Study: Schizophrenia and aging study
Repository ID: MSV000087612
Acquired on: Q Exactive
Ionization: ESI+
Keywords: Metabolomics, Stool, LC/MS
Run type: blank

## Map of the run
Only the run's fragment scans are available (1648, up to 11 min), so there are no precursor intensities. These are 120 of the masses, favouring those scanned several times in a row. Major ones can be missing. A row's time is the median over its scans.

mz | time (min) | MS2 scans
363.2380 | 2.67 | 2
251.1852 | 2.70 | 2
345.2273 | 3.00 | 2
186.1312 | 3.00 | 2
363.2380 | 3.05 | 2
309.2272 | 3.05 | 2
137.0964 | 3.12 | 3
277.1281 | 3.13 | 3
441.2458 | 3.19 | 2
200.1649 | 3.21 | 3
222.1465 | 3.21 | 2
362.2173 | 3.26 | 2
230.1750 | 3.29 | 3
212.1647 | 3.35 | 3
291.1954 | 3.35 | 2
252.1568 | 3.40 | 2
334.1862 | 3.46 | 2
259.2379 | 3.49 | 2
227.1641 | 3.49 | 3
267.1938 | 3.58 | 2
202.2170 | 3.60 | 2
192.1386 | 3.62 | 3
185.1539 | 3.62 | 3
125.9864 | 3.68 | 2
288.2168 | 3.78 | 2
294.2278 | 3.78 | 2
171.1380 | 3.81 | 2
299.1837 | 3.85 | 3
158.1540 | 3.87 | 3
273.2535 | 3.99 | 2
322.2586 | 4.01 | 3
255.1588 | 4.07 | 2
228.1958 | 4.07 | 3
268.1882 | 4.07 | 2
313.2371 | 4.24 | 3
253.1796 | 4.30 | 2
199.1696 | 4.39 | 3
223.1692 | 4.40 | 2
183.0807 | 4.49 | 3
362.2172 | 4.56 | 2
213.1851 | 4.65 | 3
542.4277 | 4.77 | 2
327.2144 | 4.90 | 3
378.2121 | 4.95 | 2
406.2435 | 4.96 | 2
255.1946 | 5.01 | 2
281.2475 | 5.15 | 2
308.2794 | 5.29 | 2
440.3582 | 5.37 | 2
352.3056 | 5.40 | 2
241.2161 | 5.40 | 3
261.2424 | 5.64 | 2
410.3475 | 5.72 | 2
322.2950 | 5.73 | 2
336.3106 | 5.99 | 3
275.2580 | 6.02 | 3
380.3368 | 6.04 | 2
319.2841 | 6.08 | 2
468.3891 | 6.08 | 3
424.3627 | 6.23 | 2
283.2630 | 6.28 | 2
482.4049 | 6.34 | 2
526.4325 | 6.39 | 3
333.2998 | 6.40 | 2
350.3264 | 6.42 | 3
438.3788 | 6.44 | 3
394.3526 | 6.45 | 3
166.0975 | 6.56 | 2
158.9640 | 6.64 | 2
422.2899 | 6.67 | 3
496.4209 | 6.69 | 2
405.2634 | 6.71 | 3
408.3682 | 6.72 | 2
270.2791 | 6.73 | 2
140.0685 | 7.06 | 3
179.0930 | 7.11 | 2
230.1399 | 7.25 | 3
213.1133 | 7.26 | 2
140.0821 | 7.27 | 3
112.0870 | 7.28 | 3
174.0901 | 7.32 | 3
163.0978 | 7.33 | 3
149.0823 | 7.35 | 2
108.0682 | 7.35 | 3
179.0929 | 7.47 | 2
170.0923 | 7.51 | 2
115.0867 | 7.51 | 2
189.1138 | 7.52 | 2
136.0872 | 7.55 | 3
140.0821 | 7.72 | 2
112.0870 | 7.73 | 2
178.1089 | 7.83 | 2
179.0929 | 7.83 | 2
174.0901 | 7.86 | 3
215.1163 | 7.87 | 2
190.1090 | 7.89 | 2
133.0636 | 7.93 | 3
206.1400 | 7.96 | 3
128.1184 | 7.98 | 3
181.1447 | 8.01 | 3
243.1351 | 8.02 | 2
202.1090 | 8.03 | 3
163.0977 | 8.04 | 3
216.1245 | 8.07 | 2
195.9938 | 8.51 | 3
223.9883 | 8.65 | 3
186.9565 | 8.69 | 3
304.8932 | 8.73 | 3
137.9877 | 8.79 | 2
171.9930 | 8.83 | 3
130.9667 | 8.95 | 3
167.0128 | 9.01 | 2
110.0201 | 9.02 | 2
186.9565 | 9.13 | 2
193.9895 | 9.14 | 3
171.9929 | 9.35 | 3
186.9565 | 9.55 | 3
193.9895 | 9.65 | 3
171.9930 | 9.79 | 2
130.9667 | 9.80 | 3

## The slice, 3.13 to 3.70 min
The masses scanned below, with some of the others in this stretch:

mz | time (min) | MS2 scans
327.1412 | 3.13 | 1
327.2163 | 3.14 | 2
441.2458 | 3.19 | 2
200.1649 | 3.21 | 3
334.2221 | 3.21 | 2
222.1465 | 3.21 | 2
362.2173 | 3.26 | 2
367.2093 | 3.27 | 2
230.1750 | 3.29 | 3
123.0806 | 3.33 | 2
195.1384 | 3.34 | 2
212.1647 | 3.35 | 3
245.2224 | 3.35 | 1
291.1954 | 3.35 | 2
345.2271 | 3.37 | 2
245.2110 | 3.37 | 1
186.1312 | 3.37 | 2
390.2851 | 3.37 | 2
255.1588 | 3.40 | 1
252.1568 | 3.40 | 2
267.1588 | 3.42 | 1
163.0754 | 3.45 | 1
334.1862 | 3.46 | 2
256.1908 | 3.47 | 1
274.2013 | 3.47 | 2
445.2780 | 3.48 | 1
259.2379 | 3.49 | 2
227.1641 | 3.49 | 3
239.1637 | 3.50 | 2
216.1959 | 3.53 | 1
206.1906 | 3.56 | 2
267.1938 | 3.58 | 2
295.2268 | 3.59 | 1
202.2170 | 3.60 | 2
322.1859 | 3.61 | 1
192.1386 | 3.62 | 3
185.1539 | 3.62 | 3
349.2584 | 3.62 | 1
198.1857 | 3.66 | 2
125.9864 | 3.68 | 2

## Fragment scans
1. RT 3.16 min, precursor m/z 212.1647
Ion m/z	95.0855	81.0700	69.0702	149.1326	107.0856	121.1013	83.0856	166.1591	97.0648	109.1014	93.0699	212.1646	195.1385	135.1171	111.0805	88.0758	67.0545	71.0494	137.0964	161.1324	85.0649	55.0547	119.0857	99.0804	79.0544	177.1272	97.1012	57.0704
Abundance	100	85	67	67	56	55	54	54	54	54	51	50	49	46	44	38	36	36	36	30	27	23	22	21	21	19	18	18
Composition C12H22NO2+; not identified further.
Assigned peaks: 55.0547: C4H7+; 57.0704: C4H9+; 67.0545: C5H7+; 69.0702: C5H9+; 71.0494: C4H7O+; 79.0544: C6H7+; 81.0700: C6H9+; 83.0856: C6H11+; 85.0649: C5H9O+; 88.0758: C4H10NO+; 93.0699: C7H9+; 95.0855: C7H11+; 97.0648: C6H9O+; 97.1012: C7H13+; 99.0804: C6H11O+; 107.0856: C8H11+; 109.1014: C8H13+; 111.0805: C7H11O+; 119.0857: C9H11+; 121.1013: C9H13+ loss of C3H9NO2; 135.1171: C10H15+ loss of C2H7NO2; 137.0964: C9H13O+ loss of C3H9NO; 149.1326: C11H17+ loss of CH5NO2; 166.1591: C11H20N+ loss of CH2O2; 177.1272: C12H17O+ loss of H2O + NH3; 195.1385: C12H19O2+ loss of NH3; 212.1646: C12H22NO2+ (precursor)

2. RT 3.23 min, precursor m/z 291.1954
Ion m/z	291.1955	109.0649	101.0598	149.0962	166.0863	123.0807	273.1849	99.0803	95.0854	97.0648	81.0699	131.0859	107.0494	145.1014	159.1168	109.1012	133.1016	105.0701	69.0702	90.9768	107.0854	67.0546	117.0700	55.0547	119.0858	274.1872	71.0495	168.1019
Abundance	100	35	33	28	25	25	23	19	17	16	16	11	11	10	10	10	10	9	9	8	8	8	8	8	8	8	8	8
Composition C18H27O3+; not identified further.
Assigned peaks: 55.0547: C4H7+; 67.0546: C5H7+; 69.0702: C5H9+; 71.0495: C4H7O+; 81.0699: C6H9+; 95.0854: C7H11+; 97.0648: C6H9O+; 99.0803: C6H11O+; 101.0598: C5H9O2+; 105.0701: C8H9+; 107.0494: C7H7O+; 107.0854: C8H11+; 109.0649: C7H9O+; 109.1012: C8H13+; 117.0700: C9H9+; 119.0858: C9H11+; 123.0807: C8H11O+; 131.0859: C10H11+; 133.1016: C10H13+; 145.1014: C11H13+; 149.0962: C10H13O+; 159.1168: C12H15+; 273.1849: C18H25O2+ loss of H2O; 291.1955: C18H27O3+ (precursor)

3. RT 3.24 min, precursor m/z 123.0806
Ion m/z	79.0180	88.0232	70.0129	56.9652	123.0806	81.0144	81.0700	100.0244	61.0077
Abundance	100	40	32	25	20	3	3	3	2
Likely formula C8H10O ([M+H]+, ion C8H11O+).
Assigned peaks: 79.0180: C5H3O+ loss of C3H8; 123.0806: C8H11O+ (precursor)

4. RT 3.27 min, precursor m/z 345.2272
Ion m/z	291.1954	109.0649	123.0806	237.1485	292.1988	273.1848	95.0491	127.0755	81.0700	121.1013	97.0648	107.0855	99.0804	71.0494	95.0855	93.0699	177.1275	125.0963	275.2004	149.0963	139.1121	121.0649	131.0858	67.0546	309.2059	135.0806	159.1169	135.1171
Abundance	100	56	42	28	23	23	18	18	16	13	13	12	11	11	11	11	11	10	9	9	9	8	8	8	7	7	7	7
[M+H]+ of C18H32O6; a weak lead is delta14-9-PhytoF, CCC(O)C=CC(O)C1CC(O)C(CCCCCCCC(=O)O)O1 or something close to it.
Assigned peaks: 67.0546: C5H7+; 71.0494: C4H7O+; 81.0700: C6H9+; 93.0699: C7H9+; 95.0491: C6H7O+; 95.0855: C7H11+; 97.0648: C6H9O+; 99.0804: C6H11O+; 107.0855: C8H11+; 109.0649: C7H9O+; 121.0649: C8H9O+; 121.1013: C9H13+; 123.0806: C8H11O+; 125.0963: C8H13O+; 127.0755: C7H11O2+; 131.0858: C10H11+; 135.0806: C9H11O+; 135.1171: C10H15+; 139.1121: C9H15O+; 149.0963: C10H13O+; 159.1169: C12H15+; 177.1275: C12H17O+; 273.1848: C18H25O2+; 291.1954: C18H27O3+ loss of 3 H2O; 309.2059: C18H29O4+ loss of 2 H2O
Chance of each structure for C18H32O6 [M+H]+: 10% delta14-9-PhytoF, CCC(O)C=CC(O)C1CC(O)C(CCCCCCCC(=O)O)O1; 5% delta14-10-PhytoF, CCC(O)C=CC1OC(C(O)CCCCCCCC(=O)O)CC1O; 4% FA 18:2+4O, CCC(O)C1CC(O)C(C=CC(O)CCCCCCCC(=O)O)O1; 3% delta10-13-PhytoF, CCC1OC(C(O)C=CC(O)CCCCCCCC(=O)O)CC1O; 78% not listed

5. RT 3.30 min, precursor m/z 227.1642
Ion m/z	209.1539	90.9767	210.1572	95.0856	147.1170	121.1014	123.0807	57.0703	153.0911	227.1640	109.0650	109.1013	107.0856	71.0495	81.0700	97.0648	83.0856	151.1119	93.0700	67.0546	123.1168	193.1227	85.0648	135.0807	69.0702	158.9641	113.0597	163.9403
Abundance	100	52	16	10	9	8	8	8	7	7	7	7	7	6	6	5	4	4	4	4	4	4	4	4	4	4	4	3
Likely formula C13H22O3 ([M+H]+, ion C13H23O3+).
Assigned peaks: 57.0703: C4H9+; 67.0546: C5H7+; 71.0495: C4H7O+; 81.0700: C6H9+; 83.0856: C6H11+; 85.0648: C5H9O+; 93.0700: C7H9+; 95.0856: C7H11+; 97.0648: C6H9O+; 107.0856: C8H11+; 109.0650: C7H9O+; 109.1013: C8H13+; 121.1014: C9H13+; 123.0807: C8H11O+; 123.1168: C9H15+; 147.1170: C11H15+; 151.1119: C10H15O+ loss of C3H8O2; 153.0911: C9H13O2+ loss of C4H10O; 193.1227: C12H17O2+; 209.1539: C13H21O2+ loss of H2O; 227.1640: C13H23O3+ (precursor)

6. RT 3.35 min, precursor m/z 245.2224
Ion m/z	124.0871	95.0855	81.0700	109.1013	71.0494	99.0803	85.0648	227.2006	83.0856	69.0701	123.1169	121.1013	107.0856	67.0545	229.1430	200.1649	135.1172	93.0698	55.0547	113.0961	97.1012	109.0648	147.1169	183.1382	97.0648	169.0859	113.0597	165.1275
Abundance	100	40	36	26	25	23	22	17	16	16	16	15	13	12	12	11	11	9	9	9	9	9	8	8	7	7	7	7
Mass differences fit C2H7N to 200.1649. Low-mass fragments fit 123.1169 C9H15+, 113.0961 C7H13O+, 109.1013 C8H13+, 99.0803 C6H11O+, 97.1012 C7H13+, 95.0855 C7H11+, 85.0648 C5H9O+, 83.0856 C6H11+, 81.0700 C6H9+, 71.0494 C4H7O+, 69.0701 C5H9+, 67.0545 C5H7+, 55.0547 C4H7+.

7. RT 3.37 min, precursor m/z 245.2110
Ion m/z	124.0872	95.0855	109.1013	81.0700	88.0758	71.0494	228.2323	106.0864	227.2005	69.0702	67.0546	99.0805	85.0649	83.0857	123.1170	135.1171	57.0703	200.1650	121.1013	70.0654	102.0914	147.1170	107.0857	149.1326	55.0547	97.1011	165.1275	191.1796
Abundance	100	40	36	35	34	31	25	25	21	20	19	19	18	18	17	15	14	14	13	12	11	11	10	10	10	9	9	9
Mass differences fit H2O to 227.2005. Low-mass fragments fit 99.0805 C6H11O+, 97.1011 C7H13+, 85.0649 C5H9O+, 83.0857 C6H11+, 71.0494 C4H7O+, 69.0702 C5H9+, 57.0703 C4H9+, 55.0547 C4H7+.

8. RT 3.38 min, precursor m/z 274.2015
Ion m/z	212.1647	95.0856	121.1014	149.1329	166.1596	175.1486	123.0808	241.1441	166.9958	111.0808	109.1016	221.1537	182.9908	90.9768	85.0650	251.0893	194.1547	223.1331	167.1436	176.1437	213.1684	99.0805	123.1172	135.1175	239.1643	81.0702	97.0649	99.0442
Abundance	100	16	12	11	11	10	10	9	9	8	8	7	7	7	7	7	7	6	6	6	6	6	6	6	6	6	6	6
Composition C14H28NO4+; not identified further.
Assigned peaks: 81.0702: C6H9+; 85.0650: C5H9O+; 95.0856: C7H11+; 97.0649: C6H9O+; 99.0442: C5H7O2+; 99.0805: C6H11O+; 109.1016: C8H13+; 111.0808: C7H11O+; 121.1014: C9H13+; 123.0808: C8H11O+; 123.1172: C9H15+; 135.1175: C10H15+; 149.1329: C11H17+; 166.1596: C11H20N+; 167.1436: C11H19O+; 175.1486: C13H19+; 176.1437: C12H18N+; 194.1547: C12H20NO+; 212.1647: C12H22NO2+ loss of C2H6O2; 221.1537: C14H21O2+ loss of 2 H2O + NH3; 239.1643: C14H23O3+ loss of H2O + NH3

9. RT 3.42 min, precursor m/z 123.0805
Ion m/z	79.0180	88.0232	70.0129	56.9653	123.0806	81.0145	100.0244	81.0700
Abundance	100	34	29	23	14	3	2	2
Likely formula C8H10O ([M+H]+, ion C8H11O+).
Assigned peaks: 79.0180: C5H3O+ loss of C3H8; 123.0806: C8H11O+ (precursor)

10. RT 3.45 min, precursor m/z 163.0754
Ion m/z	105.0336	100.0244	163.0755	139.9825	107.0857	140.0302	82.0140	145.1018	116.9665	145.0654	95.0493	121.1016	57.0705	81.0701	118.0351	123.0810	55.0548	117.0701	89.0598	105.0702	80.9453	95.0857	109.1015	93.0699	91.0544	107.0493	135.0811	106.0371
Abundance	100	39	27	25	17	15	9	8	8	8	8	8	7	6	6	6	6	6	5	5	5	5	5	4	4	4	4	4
Composition C10H11O2+; not identified further.
Assigned peaks: 55.0548: C4H7+; 81.0701: C6H9+ loss of C4H2O2; 91.0544: C7H7+ loss of C3H4O2; 93.0699: C7H9+ loss of C3H2O2; 95.0493: C6H7O+ loss of C4H4O; 105.0336: C7H5O+ loss of C3H6O; 105.0702: C8H9+ loss of C2H2O2; 107.0857: C8H11+ loss of C2O2; 117.0701: C9H9+ loss of CH2O2; 145.0654: C10H9O+ loss of H2O; 163.0755: C10H11O2+ (precursor)

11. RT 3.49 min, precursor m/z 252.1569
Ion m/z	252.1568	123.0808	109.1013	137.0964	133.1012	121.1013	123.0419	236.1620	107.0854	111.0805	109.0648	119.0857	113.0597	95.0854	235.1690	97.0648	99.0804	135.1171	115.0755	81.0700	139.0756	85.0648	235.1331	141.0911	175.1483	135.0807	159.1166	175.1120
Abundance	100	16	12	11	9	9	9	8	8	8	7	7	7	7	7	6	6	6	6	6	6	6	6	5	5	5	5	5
Likely formula C12H23NO3 ([M+Na]+, ion C12H23NNaO3+). Likely class: Fatty Acyls. Another ion of the same compound would help confirm this.
Assigned peaks: 81.0700: C6H9+; 85.0648: C5H9O+; 95.0854: C7H11+; 97.0648: C6H9O+; 99.0804: C6H11O+; 107.0854: C8H11+; 109.0648: C7H9O+; 109.1013: C8H13+; 111.0805: C7H11O+; 113.0597: C6H9O2+; 115.0755: C6H11O2+; 119.0857: C9H11+; 121.1013: C9H13+; 123.0419: C5H8NaO2+; 123.0808: C8H11O+; 133.1012: C10H13+; 135.0807: C9H11O+; 135.1171: C10H15+; 137.0964: C9H13O+; 139.0756: C8H11O2+; 141.0911: C8H13O2+; 159.1166: C12H15+; 175.1120: C12H15O+; 252.1568: C12H23NNaO3+ (precursor)

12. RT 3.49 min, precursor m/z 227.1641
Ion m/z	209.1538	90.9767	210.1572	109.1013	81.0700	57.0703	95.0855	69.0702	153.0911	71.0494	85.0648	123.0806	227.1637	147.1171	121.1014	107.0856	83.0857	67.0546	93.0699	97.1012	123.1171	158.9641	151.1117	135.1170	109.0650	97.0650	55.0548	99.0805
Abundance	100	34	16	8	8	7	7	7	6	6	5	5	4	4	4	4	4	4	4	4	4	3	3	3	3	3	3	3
Likely formula C13H22O3 ([M+H]+, ion C13H23O3+).
Assigned peaks: 57.0703: C4H9+; 69.0702: C5H9+; 71.0494: C4H7O+; 81.0700: C6H9+; 85.0648: C5H9O+; 95.0855: C7H11+; 107.0856: C8H11+; 109.1013: C8H13+; 121.1014: C9H13+; 123.0806: C8H11O+; 147.1171: C11H15+; 153.0911: C9H13O2+ loss of C4H10O; 209.1538: C13H21O2+ loss of H2O; 227.1637: C13H23O3+ (precursor)

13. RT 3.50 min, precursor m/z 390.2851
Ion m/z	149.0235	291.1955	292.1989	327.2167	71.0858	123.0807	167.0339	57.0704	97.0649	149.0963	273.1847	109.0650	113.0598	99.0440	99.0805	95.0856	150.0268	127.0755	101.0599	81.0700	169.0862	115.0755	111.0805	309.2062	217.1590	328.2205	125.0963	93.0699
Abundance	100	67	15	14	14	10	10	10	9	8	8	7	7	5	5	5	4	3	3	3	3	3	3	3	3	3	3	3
Low-mass fragments fit 149.0963 C10H13O+, 123.0807 C8H11O+, 113.0598 C6H9O2+, 109.0650 C7H9O+, 99.0805 C6H11O+, 99.0440 C5H7O2+, 97.0649 C6H9O+, 71.0858 C5H11+, 57.0704 C4H9+.

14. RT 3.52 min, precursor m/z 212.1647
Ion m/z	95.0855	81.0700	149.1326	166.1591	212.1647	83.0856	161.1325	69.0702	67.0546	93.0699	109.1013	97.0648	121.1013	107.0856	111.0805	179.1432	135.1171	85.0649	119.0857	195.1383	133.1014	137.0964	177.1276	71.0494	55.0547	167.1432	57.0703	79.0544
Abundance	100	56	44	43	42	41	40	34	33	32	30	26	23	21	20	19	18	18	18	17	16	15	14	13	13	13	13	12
Composition C12H22NO2+; not identified further.
Assigned peaks: 55.0547: C4H7+; 57.0703: C4H9+; 67.0546: C5H7+; 69.0702: C5H9+; 71.0494: C4H7O+; 79.0544: C6H7+; 81.0700: C6H9+; 83.0856: C6H11+; 85.0649: C5H9O+; 93.0699: C7H9+; 95.0855: C7H11+; 97.0648: C6H9O+; 107.0856: C8H11+; 109.1013: C8H13+; 111.0805: C7H11O+; 119.0857: C9H11+; 121.1013: C9H13+ loss of C3H9NO2; 133.1014: C10H13+; 135.1171: C10H15+ loss of C2H7NO2; 137.0964: C9H13O+ loss of C3H9NO; 149.1326: C11H17+ loss of CH5NO2; 166.1591: C11H20N+ loss of CH2O2; 167.1432: C11H19O+ loss of CH3NO; 177.1276: C12H17O+ loss of H2O + NH3; 195.1383: C12H19O2+ loss of NH3; 212.1647: C12H22NO2+ (precursor)

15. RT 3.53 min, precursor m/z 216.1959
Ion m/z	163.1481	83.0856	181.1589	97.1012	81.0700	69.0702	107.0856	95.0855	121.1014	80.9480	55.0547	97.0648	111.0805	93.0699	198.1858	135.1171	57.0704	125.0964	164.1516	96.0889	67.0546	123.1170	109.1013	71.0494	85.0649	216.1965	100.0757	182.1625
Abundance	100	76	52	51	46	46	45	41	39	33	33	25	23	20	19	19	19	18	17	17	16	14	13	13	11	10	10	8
Composition C12H26NO2+; not identified further. Likely class: Fatty Acyls.
Assigned peaks: 55.0547: C4H7+; 57.0704: C4H9+; 67.0546: C5H7+; 69.0702: C5H9+; 71.0494: C4H7O+; 81.0700: C6H9+; 83.0856: C6H11+; 85.0649: C5H9O+; 93.0699: C7H9+; 95.0855: C7H11+; 97.0648: C6H9O+; 97.1012: C7H13+; 100.0757: C5H10NO+; 107.0856: C8H11+; 109.1013: C8H13+; 111.0805: C7H11O+; 121.1014: C9H13+; 123.1170: C9H15+; 135.1171: C10H15+; 163.1481: C12H19+ loss of 2 H2O + NH3; 181.1589: C12H21O+ loss of H2O + NH3; 198.1858: C12H24NO+ loss of H2O; 216.1965: C12H26NO2+ (precursor)

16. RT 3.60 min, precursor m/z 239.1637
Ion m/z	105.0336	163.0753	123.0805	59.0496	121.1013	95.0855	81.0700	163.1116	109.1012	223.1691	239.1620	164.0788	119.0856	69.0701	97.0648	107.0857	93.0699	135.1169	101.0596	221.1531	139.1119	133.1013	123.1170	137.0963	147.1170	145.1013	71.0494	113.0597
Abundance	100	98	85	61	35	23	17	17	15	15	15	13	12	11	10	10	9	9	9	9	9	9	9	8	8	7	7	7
Best ion formula, uncertain: C14H23O3+.
Assigned peaks: 59.0496: C3H7O+; 69.0701: C5H9+; 71.0494: C4H7O+; 81.0700: C6H9+; 93.0699: C7H9+; 95.0855: C7H11+; 97.0648: C6H9O+; 101.0596: C5H9O2+; 105.0336: C7H5O+; 107.0857: C8H11+; 109.1012: C8H13+; 113.0597: C6H9O2+; 119.0856: C9H11+; 121.1013: C9H13+; 123.0805: C8H11O+; 123.1170: C9H15+; 133.1013: C10H13+; 135.1169: C10H15+; 137.0963: C9H13O+; 139.1119: C9H15O+; 145.1013: C11H13+; 147.1170: C11H15+ loss of C3H8O3; 163.1116: C11H15O+ loss of C3H8O2; 221.1531: C14H21O2+ loss of H2O; 239.1620: C14H23O3+ (precursor)
Chance of each structure for C14H22O3 [M+H]+: 10% 2-[(3S,4R)-4-methyl-2-oxo-3-(3-oxobutyl)cyclohexyl]propanal, CC(=O)CCC1C(=O)C(C(C)C=O)CCC1C; 6% 2,6-dimethyl-2,6-bis(2-oxopropyl)cyclohexan-1-one, CC(=O)CC1(C)CCCC(C)(CC(C)=O)C1=O; 84% not listed

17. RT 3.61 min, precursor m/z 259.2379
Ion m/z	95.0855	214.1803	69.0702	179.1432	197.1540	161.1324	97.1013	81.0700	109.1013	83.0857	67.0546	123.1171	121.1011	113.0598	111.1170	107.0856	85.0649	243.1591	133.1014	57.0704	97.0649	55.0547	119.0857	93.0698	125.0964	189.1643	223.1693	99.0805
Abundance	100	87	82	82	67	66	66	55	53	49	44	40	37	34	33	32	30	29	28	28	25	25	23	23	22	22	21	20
Best ion formula, uncertain: C14H31N2O2+. The call may need more than this one scan.
Assigned peaks: 55.0547: C4H7+; 57.0704: C4H9+; 67.0546: C5H7+; 69.0702: C5H9+; 81.0700: C6H9+; 83.0857: C6H11+; 85.0649: C5H9O+; 93.0698: C7H9+; 95.0855: C7H11+; 97.0649: C6H9O+; 97.1013: C7H13+; 99.0805: C6H11O+; 107.0856: C8H11+; 109.1013: C8H13+; 111.1170: C8H15+; 113.0598: C6H9O2+; 119.0857: C9H11+; 121.1011: C9H13+; 123.1171: C9H15+; 125.0964: C8H13O+; 133.1014: C10H13+; 214.1803: C12H24NO2+ loss of C2H7N

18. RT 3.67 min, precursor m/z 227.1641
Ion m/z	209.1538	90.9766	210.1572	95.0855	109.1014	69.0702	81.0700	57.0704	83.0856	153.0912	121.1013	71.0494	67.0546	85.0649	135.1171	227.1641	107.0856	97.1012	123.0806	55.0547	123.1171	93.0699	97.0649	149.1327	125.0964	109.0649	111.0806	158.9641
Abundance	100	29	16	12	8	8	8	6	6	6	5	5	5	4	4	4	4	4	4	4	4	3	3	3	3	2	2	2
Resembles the [M+H-2H2O]+ spectrum of 12-Hydroxy lauric acid (O=C(O)CCCCCCCCCCCO, m/z 181.1587); the precursor differs by +CH2O2. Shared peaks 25, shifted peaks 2. That gives C13H23O3+. The scaffold is a hypothesis.
Assigned peaks: 55.0547: C4H7+; 57.0704: C4H9+; 67.0546: C5H7+; 69.0702: C5H9+; 71.0494: C4H7O+; 81.0700: C6H9+; 83.0856: C6H11+; 85.0649: C5H9O+; 93.0699: C7H9+; 95.0855: C7H11+; 97.0649: C6H9O+; 97.1012: C7H13+; 107.0856: C8H11+; 109.1014: C8H13+; 111.0806: C7H11O+; 121.1013: C9H13+; 123.1171: C9H15+; 125.0964: C8H13O+; 135.1171: C10H15+ loss of C3H8O3; 153.0912: C9H13O2+ loss of C4H10O; 209.1538: C13H21O2+ loss of H2O; 227.1641: C13H23O3+ (precursor)

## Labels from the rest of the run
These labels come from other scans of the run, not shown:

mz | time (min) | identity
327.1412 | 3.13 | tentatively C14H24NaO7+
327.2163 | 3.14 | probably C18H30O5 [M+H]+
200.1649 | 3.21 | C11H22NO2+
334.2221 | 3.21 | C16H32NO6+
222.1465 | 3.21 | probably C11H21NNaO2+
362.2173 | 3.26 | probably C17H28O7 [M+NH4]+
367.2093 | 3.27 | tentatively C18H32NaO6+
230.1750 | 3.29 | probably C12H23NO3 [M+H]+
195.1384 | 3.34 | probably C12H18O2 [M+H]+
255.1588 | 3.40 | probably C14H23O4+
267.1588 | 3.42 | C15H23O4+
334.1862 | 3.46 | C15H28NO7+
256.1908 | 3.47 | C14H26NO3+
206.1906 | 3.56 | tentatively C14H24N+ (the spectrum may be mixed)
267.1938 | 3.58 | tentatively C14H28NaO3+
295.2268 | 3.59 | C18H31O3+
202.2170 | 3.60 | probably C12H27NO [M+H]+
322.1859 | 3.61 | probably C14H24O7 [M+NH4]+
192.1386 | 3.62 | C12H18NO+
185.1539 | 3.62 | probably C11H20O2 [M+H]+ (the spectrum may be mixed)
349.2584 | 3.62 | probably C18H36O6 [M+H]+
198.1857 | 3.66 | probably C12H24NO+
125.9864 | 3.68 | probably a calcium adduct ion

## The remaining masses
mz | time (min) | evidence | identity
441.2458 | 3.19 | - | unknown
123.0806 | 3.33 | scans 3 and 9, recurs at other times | probably C8H10O [M+H]+ (perhaps background, or a peak's tail)
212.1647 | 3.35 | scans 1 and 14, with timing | probably [M+NH4]+ of the molecule that gives 195.1384 (C12H18O2)
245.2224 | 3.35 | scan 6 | unknown
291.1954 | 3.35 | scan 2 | C18H27O3+
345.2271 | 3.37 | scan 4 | tentatively delta14-9-PhytoF or an isomer, C18H32O6 [M+H]+
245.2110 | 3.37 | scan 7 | unknown
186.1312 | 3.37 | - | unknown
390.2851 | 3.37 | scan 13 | unknown
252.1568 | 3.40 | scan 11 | probably C12H23NO3 [M+Na]+
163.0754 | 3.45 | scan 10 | C10H11O2+
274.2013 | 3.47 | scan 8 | C14H28NO4+
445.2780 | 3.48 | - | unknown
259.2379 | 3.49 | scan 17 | tentatively C14H31N2O2+
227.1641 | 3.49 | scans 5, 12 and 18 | probably C13H22O3 [M+H]+
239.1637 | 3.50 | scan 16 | tentatively C14H23O3+
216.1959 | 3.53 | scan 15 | C12H26NO2+

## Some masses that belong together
- At 3.34 min, 2 masses probably come from one molecule, C12H18O2: 195.1384 [M+H]+ and 212.1647 [M+NH4]+.